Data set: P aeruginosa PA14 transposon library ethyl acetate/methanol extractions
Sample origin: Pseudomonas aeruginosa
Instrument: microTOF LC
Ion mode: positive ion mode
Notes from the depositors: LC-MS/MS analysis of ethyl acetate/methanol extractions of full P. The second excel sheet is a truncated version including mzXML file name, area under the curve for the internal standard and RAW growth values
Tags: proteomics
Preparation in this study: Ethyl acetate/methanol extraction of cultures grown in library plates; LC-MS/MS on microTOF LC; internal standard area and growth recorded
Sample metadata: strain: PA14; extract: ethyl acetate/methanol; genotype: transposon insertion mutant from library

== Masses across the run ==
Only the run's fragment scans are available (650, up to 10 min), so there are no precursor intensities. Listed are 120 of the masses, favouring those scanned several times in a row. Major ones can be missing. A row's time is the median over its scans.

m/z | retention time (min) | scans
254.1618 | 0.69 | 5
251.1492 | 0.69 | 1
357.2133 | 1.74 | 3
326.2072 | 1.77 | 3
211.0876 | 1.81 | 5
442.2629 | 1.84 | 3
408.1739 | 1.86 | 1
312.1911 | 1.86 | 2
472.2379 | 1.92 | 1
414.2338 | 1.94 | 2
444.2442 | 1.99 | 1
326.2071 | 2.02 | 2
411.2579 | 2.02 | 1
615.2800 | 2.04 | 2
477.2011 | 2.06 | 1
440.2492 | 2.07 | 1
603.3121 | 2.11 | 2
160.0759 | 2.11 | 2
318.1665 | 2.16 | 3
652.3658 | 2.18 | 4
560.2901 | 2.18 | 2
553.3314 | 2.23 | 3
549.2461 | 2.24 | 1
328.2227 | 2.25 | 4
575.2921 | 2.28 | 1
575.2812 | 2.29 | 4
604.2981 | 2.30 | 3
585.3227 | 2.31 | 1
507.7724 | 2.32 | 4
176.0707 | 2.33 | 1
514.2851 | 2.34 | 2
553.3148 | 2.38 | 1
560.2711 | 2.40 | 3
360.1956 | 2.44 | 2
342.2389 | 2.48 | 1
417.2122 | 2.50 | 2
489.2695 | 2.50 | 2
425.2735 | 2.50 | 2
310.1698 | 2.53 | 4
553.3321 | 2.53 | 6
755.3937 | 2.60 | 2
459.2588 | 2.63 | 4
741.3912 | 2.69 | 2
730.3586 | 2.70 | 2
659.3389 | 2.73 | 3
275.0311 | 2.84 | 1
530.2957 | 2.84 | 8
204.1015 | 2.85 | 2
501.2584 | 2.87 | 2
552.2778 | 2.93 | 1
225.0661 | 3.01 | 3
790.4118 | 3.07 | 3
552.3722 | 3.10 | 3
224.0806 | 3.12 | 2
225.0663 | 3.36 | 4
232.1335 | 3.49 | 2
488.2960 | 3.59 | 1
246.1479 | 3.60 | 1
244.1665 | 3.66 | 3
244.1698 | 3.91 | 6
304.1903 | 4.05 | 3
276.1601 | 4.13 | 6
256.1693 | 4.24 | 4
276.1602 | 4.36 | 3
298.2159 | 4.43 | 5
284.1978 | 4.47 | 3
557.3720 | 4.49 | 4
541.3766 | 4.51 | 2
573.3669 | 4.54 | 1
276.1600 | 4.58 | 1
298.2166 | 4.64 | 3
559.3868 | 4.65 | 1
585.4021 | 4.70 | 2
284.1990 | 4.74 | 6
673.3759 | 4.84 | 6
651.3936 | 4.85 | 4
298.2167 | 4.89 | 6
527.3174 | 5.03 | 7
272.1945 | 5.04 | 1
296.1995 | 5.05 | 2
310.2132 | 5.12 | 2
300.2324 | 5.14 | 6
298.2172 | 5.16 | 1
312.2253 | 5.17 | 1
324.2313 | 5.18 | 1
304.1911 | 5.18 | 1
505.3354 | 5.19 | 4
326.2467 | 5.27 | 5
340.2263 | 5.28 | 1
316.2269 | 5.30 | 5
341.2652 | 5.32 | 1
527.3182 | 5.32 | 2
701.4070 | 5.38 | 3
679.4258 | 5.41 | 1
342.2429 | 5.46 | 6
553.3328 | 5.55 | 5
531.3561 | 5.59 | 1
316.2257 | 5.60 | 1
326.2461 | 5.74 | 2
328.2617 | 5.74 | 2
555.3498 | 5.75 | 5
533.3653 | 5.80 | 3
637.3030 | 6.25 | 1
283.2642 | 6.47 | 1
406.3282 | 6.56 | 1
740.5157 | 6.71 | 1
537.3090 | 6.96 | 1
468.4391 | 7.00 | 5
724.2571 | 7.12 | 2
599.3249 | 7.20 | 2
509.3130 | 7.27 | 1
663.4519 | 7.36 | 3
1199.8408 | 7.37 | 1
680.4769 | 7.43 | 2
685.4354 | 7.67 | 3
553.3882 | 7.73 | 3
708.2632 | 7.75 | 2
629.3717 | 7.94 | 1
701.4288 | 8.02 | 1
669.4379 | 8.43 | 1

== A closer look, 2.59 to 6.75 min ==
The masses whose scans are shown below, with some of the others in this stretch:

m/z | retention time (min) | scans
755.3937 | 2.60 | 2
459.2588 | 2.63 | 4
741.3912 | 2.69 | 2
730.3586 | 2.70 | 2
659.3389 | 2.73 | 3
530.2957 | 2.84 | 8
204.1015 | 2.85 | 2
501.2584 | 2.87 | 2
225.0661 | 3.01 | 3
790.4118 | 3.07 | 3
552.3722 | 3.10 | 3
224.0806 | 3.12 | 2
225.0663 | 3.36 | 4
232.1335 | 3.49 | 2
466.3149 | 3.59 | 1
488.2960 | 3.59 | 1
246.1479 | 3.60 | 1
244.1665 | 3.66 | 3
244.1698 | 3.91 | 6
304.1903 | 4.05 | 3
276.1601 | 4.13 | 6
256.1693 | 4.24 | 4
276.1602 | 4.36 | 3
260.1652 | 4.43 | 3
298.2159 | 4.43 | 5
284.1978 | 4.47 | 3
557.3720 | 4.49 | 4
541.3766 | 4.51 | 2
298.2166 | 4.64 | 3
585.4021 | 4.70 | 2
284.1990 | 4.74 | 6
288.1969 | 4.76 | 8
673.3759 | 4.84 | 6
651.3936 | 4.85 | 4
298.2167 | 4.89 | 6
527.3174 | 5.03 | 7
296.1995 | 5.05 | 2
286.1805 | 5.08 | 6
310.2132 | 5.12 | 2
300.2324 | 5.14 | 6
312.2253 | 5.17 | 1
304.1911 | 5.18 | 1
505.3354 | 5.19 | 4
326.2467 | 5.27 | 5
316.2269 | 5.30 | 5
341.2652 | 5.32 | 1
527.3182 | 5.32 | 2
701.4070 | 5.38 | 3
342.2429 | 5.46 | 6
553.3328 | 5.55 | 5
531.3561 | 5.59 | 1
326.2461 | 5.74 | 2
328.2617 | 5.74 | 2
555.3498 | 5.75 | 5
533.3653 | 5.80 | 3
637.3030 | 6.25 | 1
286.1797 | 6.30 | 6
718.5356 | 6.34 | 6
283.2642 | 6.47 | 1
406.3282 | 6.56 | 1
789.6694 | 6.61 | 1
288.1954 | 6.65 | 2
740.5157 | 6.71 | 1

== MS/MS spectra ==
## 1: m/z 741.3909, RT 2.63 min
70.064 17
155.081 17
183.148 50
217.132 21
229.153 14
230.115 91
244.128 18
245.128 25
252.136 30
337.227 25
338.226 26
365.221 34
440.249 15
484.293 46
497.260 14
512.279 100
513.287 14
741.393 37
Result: Peaks explained: 155.081 C7H11N2O2+, 70.064 C4H8N+. Tentatively CCC(C)C(NC(=O)C1CCCN1C(=O)CNC(=O)C1CCCN1C(=O)C(N)Cc1ccccc1)C(=O)N1CCCC1C(=O)NC(CC(N)=O)C(=O)O or a related isomer (C36H52N8O9, [M+H]+). Class: Polypeptides.

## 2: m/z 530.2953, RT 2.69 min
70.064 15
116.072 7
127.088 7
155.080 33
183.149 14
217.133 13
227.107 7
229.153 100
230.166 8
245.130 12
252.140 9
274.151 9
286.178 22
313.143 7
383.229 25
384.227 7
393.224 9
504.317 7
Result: Tentatively CCC(C)C(NC(=O)C1CCCN1C(=O)CNC(=O)C1CCCN1C(=O)C(N)Cc1ccccc1)C(=O)O or a related isomer (C27H39N5O6, [M+H]+). This scan alone may not settle the call.
Candidates for C27H39N5O6 [M+H]+, with the chance of each:
CCC(C)C(NC(=O)C1CCCN1C(=O)CNC(=O)C1CCCN1C(=O)C(N)Cc1ccccc1)C(=O)O (0.29)
CC(C)CC(NC(=O)C1CCCN1C(=O)CNC(=O)C1CCCN1C(=O)C(N)Cc1ccccc1)C(=O)O (in silico) (0.07)
CCC(C)C(NC(=O)C1CCCN1C(=O)C(Cc1ccccc1)NC(=O)C1CCCN1C(=O)CN)C(=O)O (0.03)
something else (0.61)

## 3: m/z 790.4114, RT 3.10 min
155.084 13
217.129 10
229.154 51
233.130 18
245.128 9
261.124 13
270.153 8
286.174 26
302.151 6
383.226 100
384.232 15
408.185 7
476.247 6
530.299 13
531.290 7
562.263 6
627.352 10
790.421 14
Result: Peaks explained: 229.154 C11H21N2O3+, 155.084 C12H11+. Tentatively CCC(C)C(NC(=O)C1CCCN1C(=O)CNC(=O)C1CCCN1C(=O)C(Cc1ccccc1)NC(=O)C1CCCN1C(=O)C(N)Cc1ccc(O)cc1)C(=O)O or a related isomer (C41H55N7O9, [M+H]+).

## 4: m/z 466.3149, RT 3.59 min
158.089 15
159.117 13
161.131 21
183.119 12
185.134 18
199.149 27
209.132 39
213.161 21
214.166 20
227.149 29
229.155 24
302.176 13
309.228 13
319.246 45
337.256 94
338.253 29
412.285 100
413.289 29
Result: Peaks explained: 412.285 C26H38NO3+, 338.253 C16H36NO6+, 319.246 C17H35O5+, 209.132 C16H17+, 199.149 C15H19+, 161.131 C12H17+. glycocholic acid, CC(CCC(=O)NCC(=O)O)C1CCC2C3C(O)CC4CC(O)CCC4(C)C3CC(O)C12C or a close isomer (C26H43NO6, [M+H]+). Class: Steroids and steroid derivatives.
Candidates for C26H43NO6 [M+H]+, with the chance of each:
glycocholic acid, CC(CCC(=O)NCC(=O)O)C1CCC2C3C(O)CC4CC(O)CCC4(C)C3CC(O)C12C (0.46)
CC(CCC(=O)NCC(=O)O)C1CCC2C3(O)CCC4CC(O)CCC4(C)C3CC(O)C12C (0.12)
glycohyocholic acid, CC(CCC(=O)NCC(=O)O)C1CCC2C3C(O)C(O)C4CC(O)CCC4(C)C3CCC12C (0.03)
something else (0.39)

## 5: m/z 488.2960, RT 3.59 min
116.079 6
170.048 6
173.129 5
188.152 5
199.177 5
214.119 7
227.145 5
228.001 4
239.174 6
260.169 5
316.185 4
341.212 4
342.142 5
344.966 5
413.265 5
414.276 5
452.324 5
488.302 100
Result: Elutes with scan 4, and together they fit one molecule, C26H43NO6, as [M+H]+ there and [M+Na]+ here. That would make the ion C26H43NNaO6+.
Candidates for C26H43NO6 [M+Na]+, with the chance of each:
glycocholic acid, CC(CCC(=O)NCC(=O)O)C1CCC2C3C(O)CC4CC(O)CCC4(C)C3CC(O)C12C (0.13)
something else (0.87)

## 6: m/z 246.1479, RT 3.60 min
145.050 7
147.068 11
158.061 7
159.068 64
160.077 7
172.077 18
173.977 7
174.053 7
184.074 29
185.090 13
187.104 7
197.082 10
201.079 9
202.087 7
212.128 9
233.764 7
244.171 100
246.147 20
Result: Best ion formula, uncertain: C15H20NO2+. This ion alone may not settle the call.

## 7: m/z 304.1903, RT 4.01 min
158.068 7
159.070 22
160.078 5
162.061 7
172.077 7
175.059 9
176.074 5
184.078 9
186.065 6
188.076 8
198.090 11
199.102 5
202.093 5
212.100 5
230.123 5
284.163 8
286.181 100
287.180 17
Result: Best ion formula, uncertain: C18H26NO3+. This scan alone may not settle the call.

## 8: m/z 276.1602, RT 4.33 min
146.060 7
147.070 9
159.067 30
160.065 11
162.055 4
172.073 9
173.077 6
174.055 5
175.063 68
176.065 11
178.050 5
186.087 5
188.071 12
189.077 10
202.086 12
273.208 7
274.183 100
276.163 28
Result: Best ion formula, uncertain: C16H22NO3+. This scan alone may not settle the call.
Candidates, with the chance of each:
2-heptyl-1,3-dihydroxyquinolin-4-one, CCCCCCCc1c(O)c(=O)c2ccccc2n1O as [M+H]+ (0.08)
1-hydroxy-2-(7-hydroxyheptyl)quinolin-1-ium-4-ol, OCCCCCCCc1cc(O)c2ccccc2[n+]1O as [M+H]+ (0.06)
3-hydroxy-2-(7-hydroxyheptyl)-1H-quinolin-4-one, OCCCCCCCc1nc2ccccc2c(O)c1O as [M+H]+ (in silico) (0.06)
something else (0.80)

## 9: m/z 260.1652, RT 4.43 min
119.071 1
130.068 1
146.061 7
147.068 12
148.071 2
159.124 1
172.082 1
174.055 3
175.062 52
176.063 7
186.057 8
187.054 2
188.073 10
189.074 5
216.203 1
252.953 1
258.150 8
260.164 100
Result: Assigned ions: 188.073 C11H10NO2+, 174.055 C10H8NO2+, 146.061 C9H8NO+. Likely formula C16H21NO2 ([M+H]+, ion C16H22NO2+).
Candidates for C16H21NO2 [M+H]+, with the chance of each:
2-heptyl-3-hydroxy-4(1H)-Quinolone, CCCCCCCc1nc2ccccc2c(O)c1O (0.39)
something else (0.61)

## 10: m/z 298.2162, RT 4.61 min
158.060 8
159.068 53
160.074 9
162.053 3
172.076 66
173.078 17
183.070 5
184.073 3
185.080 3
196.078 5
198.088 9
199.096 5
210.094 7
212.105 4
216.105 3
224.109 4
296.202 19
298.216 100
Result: Fragment formulas: 212.105 C14H14NO+, 172.076 C11H10NO+, 160.074 C10H10NO+, 158.060 C10H8NO+. Tentatively CCCCCCCCC=CCc1cc(=O)c2ccccc2[nH]1 or a related isomer (C20H27NO, [M+H]+). Class: Quinolines and derivatives.

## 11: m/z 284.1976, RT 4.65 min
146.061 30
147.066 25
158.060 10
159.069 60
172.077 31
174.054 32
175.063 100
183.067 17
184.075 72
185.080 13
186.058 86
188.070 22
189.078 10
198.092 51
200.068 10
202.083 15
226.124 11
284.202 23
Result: Probably not a sample metabolite as such: calcium adduct ion, CaC13H30N3O+.

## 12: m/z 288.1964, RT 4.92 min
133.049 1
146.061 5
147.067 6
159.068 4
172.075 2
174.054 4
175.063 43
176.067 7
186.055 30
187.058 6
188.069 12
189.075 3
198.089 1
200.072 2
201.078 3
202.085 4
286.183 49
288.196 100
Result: Assigned ions: 188.069 C11H10NO2+, 174.054 C10H8NO2+, 146.061 C9H8NO+. Composition C18H26NO2+; not identified further.

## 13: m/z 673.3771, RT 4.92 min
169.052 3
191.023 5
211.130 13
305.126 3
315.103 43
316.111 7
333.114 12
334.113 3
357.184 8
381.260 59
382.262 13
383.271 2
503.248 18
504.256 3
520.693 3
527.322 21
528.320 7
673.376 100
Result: Assigned product ions: 305.126 C13H21O8+, 211.130 C10H20NaO3+. Tentatively Rha-Rha-C10-C10, CCCCCCCC(CC(=O)O)OC(=O)CC(CCCCCCC)OC1OC(C)C(O)C(O)C1OC1OC(C)C(O)C(O)C1O or a related isomer (C32H58O13, [M+Na]+). Class: Fatty Acyls.

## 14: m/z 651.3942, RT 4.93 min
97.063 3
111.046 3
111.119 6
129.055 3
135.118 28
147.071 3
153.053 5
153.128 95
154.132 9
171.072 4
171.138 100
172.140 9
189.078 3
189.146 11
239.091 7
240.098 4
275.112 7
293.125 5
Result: Appears at about the same time as scan 13, and the two masses fit one molecule, C32H58O13, as [M+Na]+ there and [M+H]+ here. Assigned product ions: 171.138 C10H19O2+, 153.128 C10H17O+. Tentatively Rha-Rha-C10-C10, CCCCCCCC(CC(=O)O)OC(=O)CC(CCCCCCC)OC1OC(C)C(O)C(O)C1OC1OC(C)C(O)C(O)C1O or a related isomer (C32H58O13, [M+H]+). Class: Fatty Acyls.

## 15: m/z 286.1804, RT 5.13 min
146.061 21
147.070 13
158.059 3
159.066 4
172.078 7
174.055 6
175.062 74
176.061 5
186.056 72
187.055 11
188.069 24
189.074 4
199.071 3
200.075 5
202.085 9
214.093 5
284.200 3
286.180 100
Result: Probably not a sample metabolite as such: calcium adduct ion, CaC15H29NNa+.

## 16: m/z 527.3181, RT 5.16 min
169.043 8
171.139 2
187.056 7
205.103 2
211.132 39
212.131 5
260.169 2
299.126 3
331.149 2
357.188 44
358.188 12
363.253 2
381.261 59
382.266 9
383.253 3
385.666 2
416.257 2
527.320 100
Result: Likely Rha-C10-C10, CCCCCCCC(CC(=O)O)OC(=O)CC(CCCCCCC)OC1OC(C)C(O)C(O)C1O or a close isomer (C26H48O9, [M+Na]+). Class: Fatty Acyls.

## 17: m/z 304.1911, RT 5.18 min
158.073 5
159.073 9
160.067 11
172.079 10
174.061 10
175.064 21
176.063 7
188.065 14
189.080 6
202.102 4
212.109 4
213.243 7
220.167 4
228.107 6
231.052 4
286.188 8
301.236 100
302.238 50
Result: Best ion formula, uncertain: C18H26NO3+. Some main peaks are unassigned, so the spectrum may be mixed.

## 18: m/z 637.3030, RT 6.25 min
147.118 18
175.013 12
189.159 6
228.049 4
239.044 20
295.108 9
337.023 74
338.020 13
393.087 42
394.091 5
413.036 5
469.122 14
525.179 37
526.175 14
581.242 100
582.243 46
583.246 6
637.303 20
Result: Fragment formulas: 581.242 C29H43O8P2+, 525.179 C25H35O8P2+, 393.087 C15H23O8P2+. Best ion formula, uncertain: C33H51O8P2+.
Candidates for C33H50O8P2 [M+H]+, with the chance of each:
CC(C)(C)c1ccc(OP2(=O)OCC3(CO2)COP(=O)(Oc2ccc(C(C)(C)C)cc2C(C)(C)C)OC3)c(C(C)(C)C)c1 (0.47)
something else (0.53)

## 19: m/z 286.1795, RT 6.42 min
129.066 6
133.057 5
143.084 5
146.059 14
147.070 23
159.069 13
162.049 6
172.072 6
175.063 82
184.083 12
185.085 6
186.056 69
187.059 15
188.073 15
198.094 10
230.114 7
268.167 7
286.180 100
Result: Assigned ions: 186.056 C11H8NO2+, 146.059 C9H8NO+. Likely formula C18H23NO2 ([M+H]+, ion C18H24NO2+).
Candidates for C18H23NO2 [M+H]+, with the chance of each:
1-hydroxy-2-(non-1-en-1-yl)quinolin-4-one, CCCCCCCC=Cc1cc(=O)c2ccccc2n1O (0.15)
something else (0.85)

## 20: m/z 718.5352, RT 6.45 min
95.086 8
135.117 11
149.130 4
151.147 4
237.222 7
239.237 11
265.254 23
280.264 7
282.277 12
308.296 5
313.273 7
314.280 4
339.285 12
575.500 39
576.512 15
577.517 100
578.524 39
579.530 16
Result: Tentatively the lipid PE 34:1 (C39H76NO8P, [M+H]+). This scan alone may not settle the call.

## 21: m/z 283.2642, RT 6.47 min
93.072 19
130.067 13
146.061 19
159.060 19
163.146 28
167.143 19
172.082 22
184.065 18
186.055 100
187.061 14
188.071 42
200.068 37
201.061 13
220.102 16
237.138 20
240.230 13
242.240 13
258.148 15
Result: Best ion formula, uncertain: C18H35O2+. This scan alone may not settle the call. Some main peaks are unassigned, so the spectrum may be mixed.

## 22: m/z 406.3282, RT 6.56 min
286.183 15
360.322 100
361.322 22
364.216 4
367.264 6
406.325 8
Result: Best ion formula, uncertain: C25H45NOP+. Possibly formed in the source.

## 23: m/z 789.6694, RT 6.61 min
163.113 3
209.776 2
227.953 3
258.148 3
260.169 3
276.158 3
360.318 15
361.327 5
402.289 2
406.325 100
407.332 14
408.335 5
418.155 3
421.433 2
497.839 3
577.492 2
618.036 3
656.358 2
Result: Best ion formula, uncertain: C46H90N2NaO6+.

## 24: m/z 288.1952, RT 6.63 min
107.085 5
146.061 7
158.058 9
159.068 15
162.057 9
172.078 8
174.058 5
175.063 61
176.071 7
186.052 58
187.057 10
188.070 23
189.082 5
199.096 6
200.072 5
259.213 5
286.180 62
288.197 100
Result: Assigned product ions: 188.070 C11H10NO2+, 162.057 C9H8NO2+, 146.061 C9H8NO+. Composition C18H26NO2+; not identified further.

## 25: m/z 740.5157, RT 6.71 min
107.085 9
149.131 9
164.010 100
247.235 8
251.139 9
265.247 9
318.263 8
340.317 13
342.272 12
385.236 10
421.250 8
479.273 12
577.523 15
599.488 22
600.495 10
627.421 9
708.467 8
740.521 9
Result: Best ion formula, uncertain: C39H76NNaO8P+. This scan alone may not settle the call.

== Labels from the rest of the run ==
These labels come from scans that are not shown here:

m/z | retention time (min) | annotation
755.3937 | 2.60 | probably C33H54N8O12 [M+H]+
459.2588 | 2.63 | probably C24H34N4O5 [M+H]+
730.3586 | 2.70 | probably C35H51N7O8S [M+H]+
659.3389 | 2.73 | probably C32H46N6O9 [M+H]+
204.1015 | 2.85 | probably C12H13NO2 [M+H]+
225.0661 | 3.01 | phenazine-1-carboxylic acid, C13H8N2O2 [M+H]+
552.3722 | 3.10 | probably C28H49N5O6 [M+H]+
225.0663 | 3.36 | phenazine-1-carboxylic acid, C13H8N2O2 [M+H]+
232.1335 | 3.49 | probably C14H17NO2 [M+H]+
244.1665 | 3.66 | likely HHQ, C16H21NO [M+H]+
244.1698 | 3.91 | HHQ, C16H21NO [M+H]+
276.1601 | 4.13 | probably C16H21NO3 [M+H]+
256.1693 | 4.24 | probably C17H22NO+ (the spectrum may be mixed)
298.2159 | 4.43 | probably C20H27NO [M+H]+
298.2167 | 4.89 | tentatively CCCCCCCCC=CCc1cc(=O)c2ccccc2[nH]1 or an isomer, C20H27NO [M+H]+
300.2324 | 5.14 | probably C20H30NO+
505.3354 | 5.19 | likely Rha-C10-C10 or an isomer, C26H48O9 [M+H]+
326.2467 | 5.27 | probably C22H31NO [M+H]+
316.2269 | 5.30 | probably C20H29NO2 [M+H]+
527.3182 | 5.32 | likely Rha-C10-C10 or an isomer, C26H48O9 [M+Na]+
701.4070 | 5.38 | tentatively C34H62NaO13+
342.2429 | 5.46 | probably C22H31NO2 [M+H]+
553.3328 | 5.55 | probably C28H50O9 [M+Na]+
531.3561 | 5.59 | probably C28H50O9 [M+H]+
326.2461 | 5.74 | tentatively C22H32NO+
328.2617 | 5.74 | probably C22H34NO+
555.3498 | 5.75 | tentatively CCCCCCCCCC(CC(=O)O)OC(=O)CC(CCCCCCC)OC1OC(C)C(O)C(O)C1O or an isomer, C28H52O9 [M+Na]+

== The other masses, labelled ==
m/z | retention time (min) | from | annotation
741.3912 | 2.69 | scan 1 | tentatively CCC(C)C(NC(=O)C1CCCN1C(=O)CNC(=O)C1CCCN1C(=O)C(N)Cc1ccccc1)C(=O)N1CCCC1C(=O)NC(CC(N)=O)C(=O)O or an isomer, C36H52N8O9 [M+H]+
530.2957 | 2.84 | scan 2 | tentatively CCC(C)C(NC(=O)C1CCCN1C(=O)CNC(=O)C1CCCN1C(=O)C(N)Cc1ccccc1)C(=O)O or an isomer, C27H39N5O6 [M+H]+
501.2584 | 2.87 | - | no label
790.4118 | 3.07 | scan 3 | tentatively CCC(C)C(NC(=O)C1CCCN1C(=O)CNC(=O)C1CCCN1C(=O)C(Cc1ccccc1)NC(=O)C1CCCN1C(=O)C(N)Cc1ccc(O)cc1)C(=O)O or an isomer, C41H55N7O9 [M+H]+
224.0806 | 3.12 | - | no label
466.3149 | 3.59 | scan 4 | glycocholic acid or an isomer, C26H43NO6 [M+H]+
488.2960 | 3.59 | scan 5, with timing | probably [M+Na]+ of the molecule that gives 466.3149 (glycocholic acid or an isomer)
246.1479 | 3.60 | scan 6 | tentatively C15H20NO2+
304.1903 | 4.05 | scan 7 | tentatively C18H26NO3+
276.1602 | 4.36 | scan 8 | tentatively C16H22NO3+
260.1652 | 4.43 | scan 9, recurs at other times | probably C16H21NO2 [M+H]+ (perhaps background, or a peak's tail)
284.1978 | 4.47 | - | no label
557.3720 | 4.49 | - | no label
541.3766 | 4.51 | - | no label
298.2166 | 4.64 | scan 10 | tentatively CCCCCCCCC=CCc1cc(=O)c2ccccc2[nH]1 or an isomer, C20H27NO [M+H]+
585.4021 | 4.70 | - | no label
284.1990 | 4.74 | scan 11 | probably a calcium adduct ion
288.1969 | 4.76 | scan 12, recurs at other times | probably C18H26NO2+ (perhaps background, or a peak's tail)
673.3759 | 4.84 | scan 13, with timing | probably [M+Na]+ of the molecule that gives 651.3936 (tentatively Rha-Rha-C10-C10 or an isomer)
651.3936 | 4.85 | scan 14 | tentatively Rha-Rha-C10-C10 or an isomer, C32H58O13 [M+H]+
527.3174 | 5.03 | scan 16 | likely Rha-C10-C10 or an isomer, C26H48O9 [M+Na]+
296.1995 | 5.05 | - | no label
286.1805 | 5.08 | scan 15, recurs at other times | probably a calcium adduct ion (perhaps background, or a peak's tail)
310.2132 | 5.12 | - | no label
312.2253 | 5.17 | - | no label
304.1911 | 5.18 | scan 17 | tentatively C18H26NO3+ (the spectrum may be mixed)
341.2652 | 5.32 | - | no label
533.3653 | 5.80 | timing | probably [M+H]+ of the molecule that gives 555.3498 (C28H52O9)
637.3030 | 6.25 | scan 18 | tentatively C33H51O8P2+
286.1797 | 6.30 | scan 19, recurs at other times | probably C18H23NO2 [M+H]+ (perhaps background, or a peak's tail)
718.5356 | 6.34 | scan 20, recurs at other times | tentatively PE 34:1, C39H76NO8P [M+H]+ (perhaps background, or a peak's tail)
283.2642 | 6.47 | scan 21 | tentatively C18H35O2+ (the spectrum may be mixed)
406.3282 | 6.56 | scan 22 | tentatively C25H45NOP+
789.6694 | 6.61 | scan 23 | tentatively C46H90N2NaO6+
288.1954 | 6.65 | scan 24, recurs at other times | probably C18H26NO2+ (perhaps background, or a peak's tail)
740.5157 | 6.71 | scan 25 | tentatively C39H76NNaO8P+

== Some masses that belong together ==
- At 3.59 min, 2 masses probably come from one molecule, glycocholic acid or an isomer (C26H43NO6): 466.3149 [M+H]+ and 488.2960 [M+Na]+.
- At 4.85 min, 2 masses probably come from one molecule, tentatively Rha-Rha-C10-C10 or an isomer (C32H58O13): 651.3936 [M+H]+ and 673.3759 [M+Na]+.
- At 5.75 min, 2 masses probably come from one molecule, tentatively CCCCCCCCCC(CC(=O)O)OC(=O)CC(CCCCCCC)OC1OC(C)C(O)C(O)C1O or an isomer (C28H52O9): 555.3498 [M+Na]+ and 533.3653 [M+H]+.